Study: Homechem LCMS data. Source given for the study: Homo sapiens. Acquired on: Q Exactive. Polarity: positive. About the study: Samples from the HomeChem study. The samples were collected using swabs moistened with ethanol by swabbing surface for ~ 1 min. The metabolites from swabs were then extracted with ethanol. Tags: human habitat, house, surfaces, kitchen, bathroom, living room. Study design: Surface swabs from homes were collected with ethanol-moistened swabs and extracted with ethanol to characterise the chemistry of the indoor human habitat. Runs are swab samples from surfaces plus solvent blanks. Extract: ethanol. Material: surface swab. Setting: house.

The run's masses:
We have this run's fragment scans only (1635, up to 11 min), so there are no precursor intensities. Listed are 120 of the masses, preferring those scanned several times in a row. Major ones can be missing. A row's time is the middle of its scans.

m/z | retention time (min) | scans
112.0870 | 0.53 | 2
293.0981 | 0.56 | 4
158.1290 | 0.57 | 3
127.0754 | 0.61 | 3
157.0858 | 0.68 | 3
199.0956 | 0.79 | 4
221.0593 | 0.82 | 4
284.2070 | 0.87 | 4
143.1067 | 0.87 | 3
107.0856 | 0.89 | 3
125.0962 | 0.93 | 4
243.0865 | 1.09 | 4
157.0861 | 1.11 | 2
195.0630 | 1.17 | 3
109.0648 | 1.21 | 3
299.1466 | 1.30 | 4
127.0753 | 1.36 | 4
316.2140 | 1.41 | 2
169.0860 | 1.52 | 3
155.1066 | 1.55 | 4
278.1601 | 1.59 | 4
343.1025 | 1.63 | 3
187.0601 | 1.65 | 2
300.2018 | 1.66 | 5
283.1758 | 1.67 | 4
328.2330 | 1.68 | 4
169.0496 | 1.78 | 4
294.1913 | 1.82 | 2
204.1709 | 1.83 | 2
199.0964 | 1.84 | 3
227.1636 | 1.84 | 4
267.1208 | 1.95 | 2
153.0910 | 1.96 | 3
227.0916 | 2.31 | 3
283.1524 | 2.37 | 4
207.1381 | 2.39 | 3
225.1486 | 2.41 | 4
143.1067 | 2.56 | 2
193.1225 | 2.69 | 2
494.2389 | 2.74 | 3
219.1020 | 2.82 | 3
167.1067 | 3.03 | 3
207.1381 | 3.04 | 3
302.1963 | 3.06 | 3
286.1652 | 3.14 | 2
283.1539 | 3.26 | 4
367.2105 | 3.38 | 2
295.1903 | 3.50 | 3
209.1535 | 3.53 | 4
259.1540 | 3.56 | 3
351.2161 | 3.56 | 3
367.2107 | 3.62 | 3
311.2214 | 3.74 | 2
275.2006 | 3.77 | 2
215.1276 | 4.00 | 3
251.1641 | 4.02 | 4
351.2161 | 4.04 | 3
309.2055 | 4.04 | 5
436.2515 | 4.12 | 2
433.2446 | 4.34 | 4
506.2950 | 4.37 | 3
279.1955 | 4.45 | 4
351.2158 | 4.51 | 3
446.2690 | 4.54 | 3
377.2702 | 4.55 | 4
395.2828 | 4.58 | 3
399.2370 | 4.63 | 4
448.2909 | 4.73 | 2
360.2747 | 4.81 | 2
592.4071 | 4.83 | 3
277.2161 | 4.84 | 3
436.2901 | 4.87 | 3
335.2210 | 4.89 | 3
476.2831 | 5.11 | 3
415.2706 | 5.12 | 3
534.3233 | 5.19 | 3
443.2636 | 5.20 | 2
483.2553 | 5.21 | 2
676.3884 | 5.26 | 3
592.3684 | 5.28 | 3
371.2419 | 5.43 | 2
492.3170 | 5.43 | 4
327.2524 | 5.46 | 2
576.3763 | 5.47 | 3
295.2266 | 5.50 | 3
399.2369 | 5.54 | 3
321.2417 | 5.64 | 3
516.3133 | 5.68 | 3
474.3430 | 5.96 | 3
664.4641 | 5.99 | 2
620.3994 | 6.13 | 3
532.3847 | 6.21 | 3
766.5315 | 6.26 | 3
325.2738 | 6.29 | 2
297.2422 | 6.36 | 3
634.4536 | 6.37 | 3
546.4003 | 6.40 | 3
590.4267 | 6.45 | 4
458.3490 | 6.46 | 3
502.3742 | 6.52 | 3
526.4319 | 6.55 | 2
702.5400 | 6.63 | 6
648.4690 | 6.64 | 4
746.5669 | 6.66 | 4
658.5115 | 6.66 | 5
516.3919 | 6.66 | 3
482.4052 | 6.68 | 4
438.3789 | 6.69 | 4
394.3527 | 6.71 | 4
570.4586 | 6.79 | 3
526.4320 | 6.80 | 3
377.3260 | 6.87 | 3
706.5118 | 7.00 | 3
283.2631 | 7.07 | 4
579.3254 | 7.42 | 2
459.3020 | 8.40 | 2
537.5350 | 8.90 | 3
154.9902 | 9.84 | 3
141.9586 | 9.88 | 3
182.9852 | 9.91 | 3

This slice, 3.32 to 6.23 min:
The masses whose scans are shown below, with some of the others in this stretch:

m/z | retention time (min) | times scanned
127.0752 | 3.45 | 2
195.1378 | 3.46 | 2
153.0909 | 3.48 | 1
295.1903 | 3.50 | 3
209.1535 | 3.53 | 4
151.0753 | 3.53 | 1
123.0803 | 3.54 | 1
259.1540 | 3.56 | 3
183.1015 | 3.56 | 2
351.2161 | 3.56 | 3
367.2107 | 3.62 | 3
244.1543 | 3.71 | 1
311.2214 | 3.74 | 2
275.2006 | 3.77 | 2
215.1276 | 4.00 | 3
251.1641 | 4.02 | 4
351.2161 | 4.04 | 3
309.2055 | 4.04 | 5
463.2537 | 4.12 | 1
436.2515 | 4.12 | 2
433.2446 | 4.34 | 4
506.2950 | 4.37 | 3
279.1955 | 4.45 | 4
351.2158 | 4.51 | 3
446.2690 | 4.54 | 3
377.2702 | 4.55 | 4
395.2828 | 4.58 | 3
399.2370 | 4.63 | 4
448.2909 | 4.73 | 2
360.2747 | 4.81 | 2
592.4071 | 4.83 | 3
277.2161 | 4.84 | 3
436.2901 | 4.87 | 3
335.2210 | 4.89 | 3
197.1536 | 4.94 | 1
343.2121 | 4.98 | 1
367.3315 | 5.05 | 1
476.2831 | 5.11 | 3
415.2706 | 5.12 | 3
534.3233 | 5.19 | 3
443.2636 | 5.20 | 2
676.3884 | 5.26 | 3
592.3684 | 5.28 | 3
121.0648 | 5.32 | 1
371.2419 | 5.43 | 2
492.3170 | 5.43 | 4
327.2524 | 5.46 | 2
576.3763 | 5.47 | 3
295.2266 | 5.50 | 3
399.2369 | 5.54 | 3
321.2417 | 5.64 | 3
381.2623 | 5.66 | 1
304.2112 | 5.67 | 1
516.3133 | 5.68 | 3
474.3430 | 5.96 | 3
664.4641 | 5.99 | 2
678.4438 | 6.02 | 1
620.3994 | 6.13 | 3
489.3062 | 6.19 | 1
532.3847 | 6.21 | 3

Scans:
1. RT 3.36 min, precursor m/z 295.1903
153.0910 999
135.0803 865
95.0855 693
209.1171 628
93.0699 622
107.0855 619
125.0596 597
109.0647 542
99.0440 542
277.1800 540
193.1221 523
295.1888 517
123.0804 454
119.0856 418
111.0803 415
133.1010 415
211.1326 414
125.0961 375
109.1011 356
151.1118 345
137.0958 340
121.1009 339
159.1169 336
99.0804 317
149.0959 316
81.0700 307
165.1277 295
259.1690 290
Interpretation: Fragments: 209.1171 C12H17O3+, 153.0910 C9H13O2+, 125.0596 C7H9O2+, 107.0855 C8H11+, 95.0855 C7H11+, 93.0699 C7H9+. C17H27O4+; most likely C17H26O4 as [M+H]+. No structure assigned. Confidence 0.83.

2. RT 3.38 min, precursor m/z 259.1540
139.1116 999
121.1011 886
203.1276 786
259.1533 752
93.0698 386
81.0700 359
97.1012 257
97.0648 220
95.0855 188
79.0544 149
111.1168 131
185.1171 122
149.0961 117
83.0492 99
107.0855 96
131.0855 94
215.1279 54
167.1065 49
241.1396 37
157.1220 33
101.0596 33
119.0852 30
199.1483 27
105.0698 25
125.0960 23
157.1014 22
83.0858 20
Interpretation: Fragments: 203.1276 C10H19O4+, 139.1116 C9H15O+. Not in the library, but it fragments like 10-Methoxy-10-oxodecanoic acid (COC(=O)CCCCCCCCC(=O)O) offset by +42.0106 = +C2H2O. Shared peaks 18, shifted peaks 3. Formula C13H22O5, [M+H]+. The scaffold is a hypothesis.

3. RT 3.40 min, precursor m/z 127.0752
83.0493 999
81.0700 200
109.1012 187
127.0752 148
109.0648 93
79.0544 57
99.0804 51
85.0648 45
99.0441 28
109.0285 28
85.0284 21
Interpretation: Assigned ions: 109.0648 C7H9O+, 99.0804 C6H11O+, 85.0648 C5H9O+, 83.0493 C5H7O+, 81.0700 C6H9+, 79.0544 C6H7+. Ion formula C7H11O2+; adduct and structure open. Confidence 1.00.

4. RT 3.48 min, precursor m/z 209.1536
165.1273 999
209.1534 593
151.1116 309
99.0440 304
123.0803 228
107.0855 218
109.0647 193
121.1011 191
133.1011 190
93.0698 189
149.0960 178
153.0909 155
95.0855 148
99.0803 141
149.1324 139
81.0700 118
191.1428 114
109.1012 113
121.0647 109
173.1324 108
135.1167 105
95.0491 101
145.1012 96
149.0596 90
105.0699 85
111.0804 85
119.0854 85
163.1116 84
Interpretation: Fragment formulas: 165.1273 C11H17O+, 151.1116 C10H15O+, 107.0855 C8H11+, 99.0440 C5H7O2+. Ion formula C13H21O2+; adduct and structure open. Confidence 1.00.

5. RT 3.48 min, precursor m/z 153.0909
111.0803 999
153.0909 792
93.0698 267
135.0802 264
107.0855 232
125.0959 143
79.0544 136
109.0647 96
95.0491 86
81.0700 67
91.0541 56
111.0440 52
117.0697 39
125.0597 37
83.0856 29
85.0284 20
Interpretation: Ion formula C9H13O2+; adduct and structure open. Confidence 1.00.

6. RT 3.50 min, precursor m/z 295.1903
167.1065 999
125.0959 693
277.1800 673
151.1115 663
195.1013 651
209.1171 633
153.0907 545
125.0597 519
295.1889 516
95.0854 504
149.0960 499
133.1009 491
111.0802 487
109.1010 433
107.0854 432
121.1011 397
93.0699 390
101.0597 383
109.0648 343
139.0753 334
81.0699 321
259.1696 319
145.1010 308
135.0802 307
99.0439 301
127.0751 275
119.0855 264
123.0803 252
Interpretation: Assigned ions: 277.1800 C17H25O3+, 209.1171 C12H17O3+, 195.1013 C11H15O3+, 167.1065 C10H15O2+, 153.0907 C9H13O2+, 151.1115 C10H15O+. Ion formula C17H27O4+; adduct and structure open. Confidence 0.99.

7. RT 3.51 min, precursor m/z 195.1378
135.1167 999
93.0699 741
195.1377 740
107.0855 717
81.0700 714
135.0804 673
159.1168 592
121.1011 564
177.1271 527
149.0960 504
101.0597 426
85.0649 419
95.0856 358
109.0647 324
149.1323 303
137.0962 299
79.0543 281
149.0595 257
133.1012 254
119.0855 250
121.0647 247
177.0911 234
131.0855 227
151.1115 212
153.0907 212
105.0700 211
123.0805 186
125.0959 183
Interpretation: Assigned product ions: 135.1167 C10H15+, 93.0699 C7H9+. Ion formula C12H19O2+; adduct and structure open. Confidence 1.00.

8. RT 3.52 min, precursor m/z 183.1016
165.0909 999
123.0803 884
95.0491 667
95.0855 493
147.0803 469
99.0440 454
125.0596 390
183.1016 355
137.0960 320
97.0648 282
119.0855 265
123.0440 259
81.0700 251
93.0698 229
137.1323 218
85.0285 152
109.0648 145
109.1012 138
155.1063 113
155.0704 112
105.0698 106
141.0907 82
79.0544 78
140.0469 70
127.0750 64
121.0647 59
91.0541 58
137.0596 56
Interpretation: Ion formula C10H15O3+; adduct and structure open. Confidence 1.00.

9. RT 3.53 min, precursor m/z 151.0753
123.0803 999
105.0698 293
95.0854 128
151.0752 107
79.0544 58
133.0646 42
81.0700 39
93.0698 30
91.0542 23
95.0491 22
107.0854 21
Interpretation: Assigned ions: 105.0698 C8H9+, 95.0854 C7H11+. Ion formula C9H11O2+; adduct and structure open. Confidence 1.00.

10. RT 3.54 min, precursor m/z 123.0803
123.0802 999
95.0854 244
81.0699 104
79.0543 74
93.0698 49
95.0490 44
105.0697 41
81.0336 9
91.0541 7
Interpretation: Fragments: 105.0697 C8H9+, 95.0854 C7H11+, 95.0490 C6H7O+, 93.0698 C7H9+, 81.0699 C6H9+, 79.0543 C6H7+. Ion formula C8H11O+; adduct and structure open. Confidence 1.00.

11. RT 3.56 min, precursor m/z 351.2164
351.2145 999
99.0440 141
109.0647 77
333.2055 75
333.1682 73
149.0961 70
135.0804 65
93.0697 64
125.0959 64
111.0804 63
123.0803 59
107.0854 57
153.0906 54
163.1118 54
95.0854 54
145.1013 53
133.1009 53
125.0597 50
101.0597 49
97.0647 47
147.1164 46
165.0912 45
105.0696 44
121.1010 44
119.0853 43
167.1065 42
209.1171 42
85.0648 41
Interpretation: Assigned ions: 109.0647 C7H9O+, 99.0440 C5H7O2+. Ion formula C20H31O5+; adduct and structure open. Confidence 1.00.

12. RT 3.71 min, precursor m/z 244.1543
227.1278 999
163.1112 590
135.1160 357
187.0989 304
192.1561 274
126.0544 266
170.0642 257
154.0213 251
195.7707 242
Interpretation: Peaks explained: 227.1278 C12H19O4+, 163.1112 C11H15O+, 135.1160 C10H15+. Ion formula C12H22NO4+; adduct and structure open. Confidence 0.92.

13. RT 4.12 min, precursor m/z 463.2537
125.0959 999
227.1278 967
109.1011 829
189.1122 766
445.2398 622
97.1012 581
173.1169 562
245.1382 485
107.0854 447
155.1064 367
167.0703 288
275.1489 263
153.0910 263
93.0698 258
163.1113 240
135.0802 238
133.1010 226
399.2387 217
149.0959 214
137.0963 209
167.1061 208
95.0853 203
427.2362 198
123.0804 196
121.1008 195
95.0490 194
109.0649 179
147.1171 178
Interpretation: Fragment formulas: 227.1278 C12H19O4+, 189.1122 C9H17O4+, 109.1011 C8H13+. C22H39O10+ fits the precursor's mass; [M+H]+ of C22H38O10. Structure not assigned.

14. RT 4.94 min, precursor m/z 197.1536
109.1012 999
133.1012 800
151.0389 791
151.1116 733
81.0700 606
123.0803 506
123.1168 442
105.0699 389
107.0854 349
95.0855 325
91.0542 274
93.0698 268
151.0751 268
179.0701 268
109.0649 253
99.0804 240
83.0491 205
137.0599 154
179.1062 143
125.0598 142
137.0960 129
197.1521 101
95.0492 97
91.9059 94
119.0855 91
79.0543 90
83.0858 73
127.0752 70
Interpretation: Ion formula C12H21O2+; adduct and structure open. Confidence 1.00.

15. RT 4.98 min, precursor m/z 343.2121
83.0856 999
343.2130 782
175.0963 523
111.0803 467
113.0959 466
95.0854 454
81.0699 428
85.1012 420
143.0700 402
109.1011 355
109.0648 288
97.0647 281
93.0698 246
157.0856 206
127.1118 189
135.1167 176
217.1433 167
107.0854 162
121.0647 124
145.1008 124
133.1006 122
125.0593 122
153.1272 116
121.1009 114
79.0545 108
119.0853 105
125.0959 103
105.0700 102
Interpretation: Ion formula C18H31O6+; adduct and structure open. This ion alone may not settle the call. Confidence 0.97.

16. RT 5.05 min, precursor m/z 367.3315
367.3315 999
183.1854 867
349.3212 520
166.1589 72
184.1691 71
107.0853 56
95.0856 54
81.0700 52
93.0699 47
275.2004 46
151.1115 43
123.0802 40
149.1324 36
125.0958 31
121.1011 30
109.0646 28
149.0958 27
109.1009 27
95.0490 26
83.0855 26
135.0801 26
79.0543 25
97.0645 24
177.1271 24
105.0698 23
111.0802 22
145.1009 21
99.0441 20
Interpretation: Fragments: 349.3212 C22H41N2O+, 183.1854 C11H23N2+, 166.1589 C11H20N+. Tentative composition C22H43N2O2+. Confidence 0.90.

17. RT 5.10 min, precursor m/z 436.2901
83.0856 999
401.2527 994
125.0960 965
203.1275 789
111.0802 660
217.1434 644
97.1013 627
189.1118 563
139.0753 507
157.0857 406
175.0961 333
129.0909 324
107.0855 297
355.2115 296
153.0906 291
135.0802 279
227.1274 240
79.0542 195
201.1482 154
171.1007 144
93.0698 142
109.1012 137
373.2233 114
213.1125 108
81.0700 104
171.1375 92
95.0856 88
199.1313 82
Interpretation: Ion formula C21H42NO8+; adduct and structure open. Confidence 0.97.

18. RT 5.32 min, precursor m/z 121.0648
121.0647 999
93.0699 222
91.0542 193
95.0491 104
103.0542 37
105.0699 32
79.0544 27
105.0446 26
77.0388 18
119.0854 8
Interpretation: Assigned ions: 93.0699 C7H9+, 91.0542 C7H7+. Ion formula C8H9O+; adduct and structure open. Confidence 1.00.

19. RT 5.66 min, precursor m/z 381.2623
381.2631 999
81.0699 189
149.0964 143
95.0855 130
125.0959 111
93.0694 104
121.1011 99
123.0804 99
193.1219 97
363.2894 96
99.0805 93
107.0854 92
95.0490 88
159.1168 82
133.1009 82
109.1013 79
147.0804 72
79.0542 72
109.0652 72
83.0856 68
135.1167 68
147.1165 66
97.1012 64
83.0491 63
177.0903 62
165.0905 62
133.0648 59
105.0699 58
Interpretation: Tentative composition C22H37O5+. Confidence 0.79.

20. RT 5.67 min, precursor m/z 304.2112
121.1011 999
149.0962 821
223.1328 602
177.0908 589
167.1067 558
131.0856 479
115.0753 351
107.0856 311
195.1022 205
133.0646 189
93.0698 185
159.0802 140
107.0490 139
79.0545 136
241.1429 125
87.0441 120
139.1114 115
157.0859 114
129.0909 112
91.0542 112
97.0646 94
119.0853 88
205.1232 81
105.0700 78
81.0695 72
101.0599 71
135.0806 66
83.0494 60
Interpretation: Assigned product ions: 223.1328 C13H19O3+, 149.0962 C10H13O+. C15H30NO5+; most likely C15H26O5 as [M+NH4]+. No structure assigned. Confidence 0.99.
Possible structures for C15H26O5 [M+NH4]+ (probability):
diethyl 6-oxoundecanedioate, CCOC(=O)CCCCC(=O)CCCCC(=O)OCC, p=0.18
none of these, p=0.82

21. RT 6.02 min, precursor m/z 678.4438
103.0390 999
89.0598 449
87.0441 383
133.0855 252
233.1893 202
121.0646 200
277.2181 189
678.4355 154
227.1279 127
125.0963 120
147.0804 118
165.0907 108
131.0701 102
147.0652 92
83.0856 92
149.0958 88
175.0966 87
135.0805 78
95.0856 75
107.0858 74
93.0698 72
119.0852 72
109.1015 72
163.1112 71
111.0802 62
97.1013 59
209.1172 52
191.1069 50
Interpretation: Assigned ions: 103.0390 C4H7O3+, 89.0598 C4H9O2+. C34H64NO12+; most likely C34H60O12 as [M+NH4]+. No structure assigned. Confidence 0.96.
Possible structures for C34H60O12 [M+NH4]+ (probability):
CC(C)(C)CC(C)(C)c1ccc(OCCOCCOCCOCCOCCOCCOCCOCCOCCOCC(=O)O)cc1 (in silico), p=0.13
CCCCCCCCc1ccc(OCCOCCOCCOCCOCCOCCOCCOCCOCCOCC(=O)O)cc1, p=0.09
none of these, p=0.78

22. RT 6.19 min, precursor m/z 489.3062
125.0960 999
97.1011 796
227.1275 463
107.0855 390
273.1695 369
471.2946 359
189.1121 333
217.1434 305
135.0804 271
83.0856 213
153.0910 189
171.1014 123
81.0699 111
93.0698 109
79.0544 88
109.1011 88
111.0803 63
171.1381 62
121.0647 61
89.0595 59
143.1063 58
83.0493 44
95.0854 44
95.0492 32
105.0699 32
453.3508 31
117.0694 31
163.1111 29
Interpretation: Peaks explained: 227.1275 C12H19O4+, 107.0855 C8H11+, 97.1011 C7H13+. C25H45O9+; most likely C25H44O9 as [M+H]+. No structure assigned. Confidence 0.94.
Possible structures for C25H44O9 [M+H]+ (probability):
CCCCOC(=O)CCCCCCCC(=O)OC(CO)COC(=O)CCCCCCCC(=O)O, p=0.05
CCOC(=O)CCCCCCCC(=O)OCC(O)COC(=O)CCCCCCCC(=O)OCC (in silico), p=0.05
none of these, p=0.90

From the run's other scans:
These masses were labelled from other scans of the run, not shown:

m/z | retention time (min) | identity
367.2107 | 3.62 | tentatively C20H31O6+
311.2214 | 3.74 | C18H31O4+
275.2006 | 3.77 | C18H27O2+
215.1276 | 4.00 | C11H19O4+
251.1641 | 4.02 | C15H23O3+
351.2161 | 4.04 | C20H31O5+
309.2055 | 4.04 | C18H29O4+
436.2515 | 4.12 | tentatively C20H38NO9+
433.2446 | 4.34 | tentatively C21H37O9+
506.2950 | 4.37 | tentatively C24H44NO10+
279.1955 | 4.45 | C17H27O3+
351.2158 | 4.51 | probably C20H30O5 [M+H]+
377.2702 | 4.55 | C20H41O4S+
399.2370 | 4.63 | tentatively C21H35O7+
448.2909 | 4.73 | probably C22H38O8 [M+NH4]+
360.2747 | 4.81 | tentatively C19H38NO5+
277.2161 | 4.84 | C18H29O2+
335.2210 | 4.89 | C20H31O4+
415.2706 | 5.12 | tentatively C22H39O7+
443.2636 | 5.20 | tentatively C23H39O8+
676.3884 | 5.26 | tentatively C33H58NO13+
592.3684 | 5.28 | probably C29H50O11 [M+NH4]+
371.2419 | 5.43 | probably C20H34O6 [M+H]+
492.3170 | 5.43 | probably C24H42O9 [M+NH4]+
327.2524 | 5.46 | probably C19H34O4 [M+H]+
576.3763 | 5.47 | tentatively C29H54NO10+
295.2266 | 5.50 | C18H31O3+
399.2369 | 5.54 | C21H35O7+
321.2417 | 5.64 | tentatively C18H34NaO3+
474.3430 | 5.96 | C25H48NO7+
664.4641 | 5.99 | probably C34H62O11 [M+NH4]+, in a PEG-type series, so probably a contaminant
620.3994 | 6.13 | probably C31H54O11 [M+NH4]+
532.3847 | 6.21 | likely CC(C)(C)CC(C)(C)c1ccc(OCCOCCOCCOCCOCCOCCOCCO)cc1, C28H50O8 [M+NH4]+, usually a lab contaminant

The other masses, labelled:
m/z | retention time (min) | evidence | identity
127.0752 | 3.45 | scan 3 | C7H11O2+
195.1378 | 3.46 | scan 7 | C12H19O2+
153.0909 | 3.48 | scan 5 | C9H13O2+
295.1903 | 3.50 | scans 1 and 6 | probably C17H26O4 [M+H]+
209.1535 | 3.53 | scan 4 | C13H21O2+
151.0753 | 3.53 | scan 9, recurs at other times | C9H11O2+ (perhaps background, or a peak's tail)
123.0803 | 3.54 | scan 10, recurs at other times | C8H11O+ (perhaps background, or a peak's tail)
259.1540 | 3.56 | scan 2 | probably C13H22O5 [M+H]+
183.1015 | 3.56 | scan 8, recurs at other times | C10H15O3+ (perhaps background, or a peak's tail)
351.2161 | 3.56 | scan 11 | C20H31O5+
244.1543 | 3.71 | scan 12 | C12H22NO4+
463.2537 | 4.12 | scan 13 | probably C22H38O10 [M+H]+
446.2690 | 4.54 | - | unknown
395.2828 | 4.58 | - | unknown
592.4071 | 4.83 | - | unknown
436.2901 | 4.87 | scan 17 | C21H42NO8+
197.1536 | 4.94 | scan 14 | C12H21O2+
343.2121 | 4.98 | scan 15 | probably C18H31O6+
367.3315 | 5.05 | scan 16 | tentatively C22H43N2O2+
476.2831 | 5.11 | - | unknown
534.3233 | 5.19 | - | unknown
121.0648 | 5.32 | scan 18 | C8H9O+
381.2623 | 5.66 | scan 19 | tentatively C22H37O5+
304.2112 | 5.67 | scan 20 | probably C15H26O5 [M+NH4]+
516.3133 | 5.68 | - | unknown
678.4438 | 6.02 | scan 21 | probably C34H60O12 [M+NH4]+
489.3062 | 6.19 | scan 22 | probably C25H44O9 [M+H]+